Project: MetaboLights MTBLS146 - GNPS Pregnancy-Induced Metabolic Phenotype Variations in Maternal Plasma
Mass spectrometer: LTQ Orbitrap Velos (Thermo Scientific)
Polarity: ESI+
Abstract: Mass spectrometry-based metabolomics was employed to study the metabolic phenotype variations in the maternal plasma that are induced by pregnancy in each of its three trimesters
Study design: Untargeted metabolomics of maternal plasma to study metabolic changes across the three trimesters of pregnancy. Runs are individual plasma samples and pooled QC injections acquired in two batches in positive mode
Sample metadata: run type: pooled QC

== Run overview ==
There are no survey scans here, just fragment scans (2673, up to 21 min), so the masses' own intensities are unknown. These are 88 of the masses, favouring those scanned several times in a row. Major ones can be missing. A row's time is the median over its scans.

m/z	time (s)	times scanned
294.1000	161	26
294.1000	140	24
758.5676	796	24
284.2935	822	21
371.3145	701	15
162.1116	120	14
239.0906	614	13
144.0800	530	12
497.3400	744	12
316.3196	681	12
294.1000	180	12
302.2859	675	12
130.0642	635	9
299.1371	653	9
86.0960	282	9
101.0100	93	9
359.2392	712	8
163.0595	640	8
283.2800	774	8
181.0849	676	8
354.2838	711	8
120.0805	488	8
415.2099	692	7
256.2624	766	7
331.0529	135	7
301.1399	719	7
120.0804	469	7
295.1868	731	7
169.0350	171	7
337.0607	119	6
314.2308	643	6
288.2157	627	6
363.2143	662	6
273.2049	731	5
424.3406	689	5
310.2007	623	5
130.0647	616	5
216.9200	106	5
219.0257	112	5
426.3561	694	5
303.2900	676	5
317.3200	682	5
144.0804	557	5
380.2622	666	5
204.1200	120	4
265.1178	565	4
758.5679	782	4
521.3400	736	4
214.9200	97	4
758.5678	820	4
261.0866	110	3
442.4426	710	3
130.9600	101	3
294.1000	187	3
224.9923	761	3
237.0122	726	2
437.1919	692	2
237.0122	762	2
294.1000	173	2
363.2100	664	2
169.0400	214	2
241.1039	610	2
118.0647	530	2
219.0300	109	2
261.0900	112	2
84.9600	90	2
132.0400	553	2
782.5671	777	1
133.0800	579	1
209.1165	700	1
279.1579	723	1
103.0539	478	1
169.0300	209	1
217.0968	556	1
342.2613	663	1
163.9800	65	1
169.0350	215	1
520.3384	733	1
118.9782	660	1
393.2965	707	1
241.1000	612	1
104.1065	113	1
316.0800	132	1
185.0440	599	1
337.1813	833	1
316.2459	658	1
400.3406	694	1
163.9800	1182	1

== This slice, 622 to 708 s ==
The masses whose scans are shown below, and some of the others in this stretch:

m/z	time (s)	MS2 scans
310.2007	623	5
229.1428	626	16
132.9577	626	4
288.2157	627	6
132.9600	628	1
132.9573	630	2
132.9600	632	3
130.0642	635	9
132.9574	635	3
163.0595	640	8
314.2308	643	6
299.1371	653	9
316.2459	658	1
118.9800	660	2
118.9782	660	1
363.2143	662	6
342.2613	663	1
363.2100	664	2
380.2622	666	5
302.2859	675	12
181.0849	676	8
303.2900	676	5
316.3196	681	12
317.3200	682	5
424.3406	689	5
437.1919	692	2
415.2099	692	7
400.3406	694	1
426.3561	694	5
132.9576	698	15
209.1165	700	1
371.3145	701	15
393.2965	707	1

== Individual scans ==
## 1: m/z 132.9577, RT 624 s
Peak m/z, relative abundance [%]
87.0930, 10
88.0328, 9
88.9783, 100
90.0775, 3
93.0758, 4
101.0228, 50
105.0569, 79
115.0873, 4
Reads as inorganic or metal-containing ion. This scan alone may not settle the call.

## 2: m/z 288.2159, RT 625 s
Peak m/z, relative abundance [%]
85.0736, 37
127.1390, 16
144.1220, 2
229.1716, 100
Best ion formula, uncertain: C15H30NO4+. This scan alone may not settle the call. Much of the strong signal is not assigned to this ion.

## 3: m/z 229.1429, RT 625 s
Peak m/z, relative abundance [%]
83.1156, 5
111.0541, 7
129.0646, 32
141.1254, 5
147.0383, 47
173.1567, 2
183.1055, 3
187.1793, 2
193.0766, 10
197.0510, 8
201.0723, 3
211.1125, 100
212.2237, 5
Best ion formula, uncertain: C12H21O4+. This scan alone may not settle the call. Much of the strong signal is not assigned to this ion.

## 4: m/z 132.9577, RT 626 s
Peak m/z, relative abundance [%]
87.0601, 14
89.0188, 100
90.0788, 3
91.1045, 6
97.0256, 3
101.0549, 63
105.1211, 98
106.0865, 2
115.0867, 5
Reads as inorganic or metal-containing ion. This scan alone may not settle the call.

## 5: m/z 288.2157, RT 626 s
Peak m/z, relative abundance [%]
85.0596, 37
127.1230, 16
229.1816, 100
Best ion formula, uncertain: C15H30NO4+. This scan alone may not settle the call.

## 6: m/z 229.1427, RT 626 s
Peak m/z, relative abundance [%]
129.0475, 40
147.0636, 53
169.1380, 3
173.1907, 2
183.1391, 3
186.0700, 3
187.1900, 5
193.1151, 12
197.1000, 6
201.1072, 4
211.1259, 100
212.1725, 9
Best ion formula, uncertain: C12H21O4+. This scan alone may not settle the call. Much of the strong signal is not assigned to this ion.

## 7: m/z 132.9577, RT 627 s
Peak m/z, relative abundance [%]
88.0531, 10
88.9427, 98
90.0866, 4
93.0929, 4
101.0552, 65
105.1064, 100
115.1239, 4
Reads as inorganic or metal-containing ion. This scan alone may not settle the call.

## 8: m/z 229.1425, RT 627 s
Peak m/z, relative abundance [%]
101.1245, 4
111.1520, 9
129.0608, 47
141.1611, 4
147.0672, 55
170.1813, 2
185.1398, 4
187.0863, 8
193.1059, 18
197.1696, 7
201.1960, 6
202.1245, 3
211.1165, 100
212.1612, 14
Composition C12H21O4+; not identified further. This scan alone may not settle the call. Much of the strong signal is not assigned to this ion.

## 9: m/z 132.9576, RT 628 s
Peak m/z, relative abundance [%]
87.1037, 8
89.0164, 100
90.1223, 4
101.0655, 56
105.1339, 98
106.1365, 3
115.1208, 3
Reads as inorganic or metal-containing ion. This scan alone may not settle the call.

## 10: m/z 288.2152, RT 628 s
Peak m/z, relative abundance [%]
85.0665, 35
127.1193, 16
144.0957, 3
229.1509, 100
Best ion formula, uncertain: C15H30NO4+. This scan alone may not settle the call. Much of the strong signal is not assigned to this ion.

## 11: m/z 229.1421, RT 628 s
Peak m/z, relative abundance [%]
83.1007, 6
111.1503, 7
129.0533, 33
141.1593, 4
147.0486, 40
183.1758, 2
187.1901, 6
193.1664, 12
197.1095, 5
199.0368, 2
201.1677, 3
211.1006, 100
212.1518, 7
Best ion formula, uncertain: C12H21O4+. This scan alone may not settle the call. Much of the strong signal is not assigned to this ion.

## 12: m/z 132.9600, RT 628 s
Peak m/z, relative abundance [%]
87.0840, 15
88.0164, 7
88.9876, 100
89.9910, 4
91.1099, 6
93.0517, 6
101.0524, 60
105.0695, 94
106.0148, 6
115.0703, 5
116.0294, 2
Reads as inorganic or metal-containing ion. This scan alone may not settle the call.

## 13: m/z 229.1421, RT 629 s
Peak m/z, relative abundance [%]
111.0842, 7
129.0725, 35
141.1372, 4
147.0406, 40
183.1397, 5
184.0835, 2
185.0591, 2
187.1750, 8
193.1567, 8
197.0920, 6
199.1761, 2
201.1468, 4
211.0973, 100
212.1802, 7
Composition C12H21O4+; not identified further. This scan alone may not settle the call. Much of the strong signal is not assigned to this ion.

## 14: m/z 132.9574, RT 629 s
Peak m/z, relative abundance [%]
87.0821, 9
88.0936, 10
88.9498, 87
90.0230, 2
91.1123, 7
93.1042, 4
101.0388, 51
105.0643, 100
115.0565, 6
Reads as inorganic or metal-containing ion. This scan alone may not settle the call.

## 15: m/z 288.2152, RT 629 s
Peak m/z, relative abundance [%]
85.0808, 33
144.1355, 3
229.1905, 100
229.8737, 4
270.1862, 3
Composition C15H30NO4+; not identified further. This scan alone may not settle the call. Much of the strong signal is not assigned to this ion.

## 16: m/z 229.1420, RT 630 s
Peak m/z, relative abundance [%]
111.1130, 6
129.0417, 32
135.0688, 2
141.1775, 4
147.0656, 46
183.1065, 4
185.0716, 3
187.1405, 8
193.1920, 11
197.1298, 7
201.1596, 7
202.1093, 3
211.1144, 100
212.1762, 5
Best ion formula, uncertain: C12H21O4+. This scan alone may not settle the call. Much of the strong signal is not assigned to this ion.

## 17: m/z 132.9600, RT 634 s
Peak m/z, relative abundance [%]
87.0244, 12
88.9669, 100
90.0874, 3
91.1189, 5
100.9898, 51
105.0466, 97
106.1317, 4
Reads as inorganic or metal-containing ion. This scan alone may not settle the call.

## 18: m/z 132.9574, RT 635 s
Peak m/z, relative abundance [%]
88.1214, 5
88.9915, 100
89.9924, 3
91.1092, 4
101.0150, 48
Reads as inorganic or metal-containing ion. This scan alone may not settle the call.

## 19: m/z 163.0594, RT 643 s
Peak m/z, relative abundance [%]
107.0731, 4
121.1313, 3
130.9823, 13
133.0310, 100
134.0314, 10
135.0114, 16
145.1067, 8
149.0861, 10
Best ion formula, uncertain: C6H11O5+. This scan alone may not settle the call. Much of the strong signal is not assigned to this ion.

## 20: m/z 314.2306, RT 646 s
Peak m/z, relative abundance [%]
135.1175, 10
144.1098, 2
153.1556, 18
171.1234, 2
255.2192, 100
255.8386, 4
Best ion formula, uncertain: C17H32NO4+. This scan alone may not settle the call.

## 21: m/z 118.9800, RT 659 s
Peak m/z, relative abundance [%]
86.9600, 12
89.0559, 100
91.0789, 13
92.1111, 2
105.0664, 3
Reads as inorganic or metal-containing ion. This scan alone may not settle the call.

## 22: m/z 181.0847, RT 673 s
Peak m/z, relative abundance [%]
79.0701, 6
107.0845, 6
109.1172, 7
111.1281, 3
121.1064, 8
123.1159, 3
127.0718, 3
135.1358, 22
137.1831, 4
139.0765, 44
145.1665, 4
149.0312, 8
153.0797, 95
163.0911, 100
Best ion formula, uncertain: C10H13O3+. This scan alone may not settle the call. Much of the strong signal is not assigned to this ion.

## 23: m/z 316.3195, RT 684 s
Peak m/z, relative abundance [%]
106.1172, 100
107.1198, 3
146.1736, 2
Best ion formula, uncertain: C19H42NO2+. This scan alone may not settle the call. Much of the strong signal is not assigned to this ion.

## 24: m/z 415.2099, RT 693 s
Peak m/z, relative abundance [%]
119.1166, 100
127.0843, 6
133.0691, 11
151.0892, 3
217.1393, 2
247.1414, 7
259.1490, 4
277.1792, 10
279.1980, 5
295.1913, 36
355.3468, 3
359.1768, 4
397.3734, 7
Best ion formula, uncertain: C24H31O6+. This scan alone may not settle the call. Much of the strong signal is not assigned to this ion.

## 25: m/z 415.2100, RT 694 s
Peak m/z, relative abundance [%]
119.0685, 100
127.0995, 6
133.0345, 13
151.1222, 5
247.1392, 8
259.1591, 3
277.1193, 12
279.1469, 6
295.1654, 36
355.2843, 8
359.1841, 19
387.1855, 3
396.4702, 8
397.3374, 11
Best ion formula, uncertain: C24H31O6+. This scan alone may not settle the call. Much of the strong signal is not assigned to this ion.

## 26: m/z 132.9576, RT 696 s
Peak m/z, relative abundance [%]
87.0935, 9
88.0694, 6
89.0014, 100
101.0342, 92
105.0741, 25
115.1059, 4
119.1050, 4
Reads as inorganic or metal-containing ion. This scan alone may not settle the call.

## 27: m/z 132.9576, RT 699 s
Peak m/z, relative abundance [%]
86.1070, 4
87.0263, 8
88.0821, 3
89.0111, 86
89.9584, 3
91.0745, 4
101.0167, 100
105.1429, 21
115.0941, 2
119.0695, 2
Reads as inorganic or metal-containing ion. This scan alone may not settle the call.

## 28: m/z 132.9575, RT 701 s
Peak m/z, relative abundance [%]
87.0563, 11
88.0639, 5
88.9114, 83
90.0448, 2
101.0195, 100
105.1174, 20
Reads as inorganic or metal-containing ion. This scan alone may not settle the call.

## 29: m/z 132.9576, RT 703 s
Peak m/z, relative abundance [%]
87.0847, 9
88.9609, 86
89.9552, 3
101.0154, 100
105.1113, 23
Reads as inorganic or metal-containing ion. This scan alone may not settle the call.

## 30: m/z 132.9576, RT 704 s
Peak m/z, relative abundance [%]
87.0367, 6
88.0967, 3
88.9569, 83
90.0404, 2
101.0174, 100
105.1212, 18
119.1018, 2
Reads as inorganic or metal-containing ion. This scan alone may not settle the call.

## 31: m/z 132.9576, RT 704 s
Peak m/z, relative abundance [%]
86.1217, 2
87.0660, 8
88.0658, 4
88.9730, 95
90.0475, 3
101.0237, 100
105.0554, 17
Reads as inorganic or metal-containing ion. This scan alone may not settle the call.

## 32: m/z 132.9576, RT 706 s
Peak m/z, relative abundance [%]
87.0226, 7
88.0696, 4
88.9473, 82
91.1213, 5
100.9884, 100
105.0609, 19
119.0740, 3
Reads as inorganic or metal-containing ion. This scan alone may not settle the call.

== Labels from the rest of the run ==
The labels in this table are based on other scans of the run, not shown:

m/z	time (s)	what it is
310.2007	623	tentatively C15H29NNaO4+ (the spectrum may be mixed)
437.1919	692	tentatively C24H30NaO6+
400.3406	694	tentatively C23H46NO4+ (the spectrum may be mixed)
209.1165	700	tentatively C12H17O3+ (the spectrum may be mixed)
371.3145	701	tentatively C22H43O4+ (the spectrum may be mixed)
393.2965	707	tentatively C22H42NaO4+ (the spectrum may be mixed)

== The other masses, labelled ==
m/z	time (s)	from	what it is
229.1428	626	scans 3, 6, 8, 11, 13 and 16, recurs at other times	tentatively C12H21O4+ (the spectrum may be mixed) (perhaps background, or a peak's tail)
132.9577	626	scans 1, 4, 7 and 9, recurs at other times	probably an inorganic or metal-containing ion (perhaps background, or a peak's tail)
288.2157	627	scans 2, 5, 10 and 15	tentatively C15H30NO4+ (the spectrum may be mixed)
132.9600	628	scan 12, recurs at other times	probably an inorganic or metal-containing ion (perhaps background, or a peak's tail)
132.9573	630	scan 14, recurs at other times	probably an inorganic or metal-containing ion (perhaps background, or a peak's tail)
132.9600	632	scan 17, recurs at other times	probably an inorganic or metal-containing ion (perhaps background, or a peak's tail)
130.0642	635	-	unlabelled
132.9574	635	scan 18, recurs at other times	probably an inorganic or metal-containing ion (perhaps background, or a peak's tail)
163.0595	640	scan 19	tentatively C6H11O5+ (the spectrum may be mixed)
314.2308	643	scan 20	tentatively C17H32NO4+
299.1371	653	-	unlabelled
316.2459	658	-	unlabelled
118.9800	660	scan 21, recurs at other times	probably an inorganic or metal-containing ion (perhaps background, or a peak's tail)
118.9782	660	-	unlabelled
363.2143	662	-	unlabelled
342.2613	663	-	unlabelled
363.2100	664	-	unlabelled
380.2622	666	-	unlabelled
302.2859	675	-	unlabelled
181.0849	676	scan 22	tentatively C10H13O3+ (the spectrum may be mixed)
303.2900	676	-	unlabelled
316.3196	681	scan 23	tentatively C19H42NO2+ (the spectrum may be mixed)
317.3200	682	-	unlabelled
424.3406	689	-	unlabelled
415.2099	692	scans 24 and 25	tentatively C24H31O6+ (the spectrum may be mixed)
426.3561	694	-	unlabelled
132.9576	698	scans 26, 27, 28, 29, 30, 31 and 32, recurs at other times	probably an inorganic or metal-containing ion (perhaps background, or a peak's tail)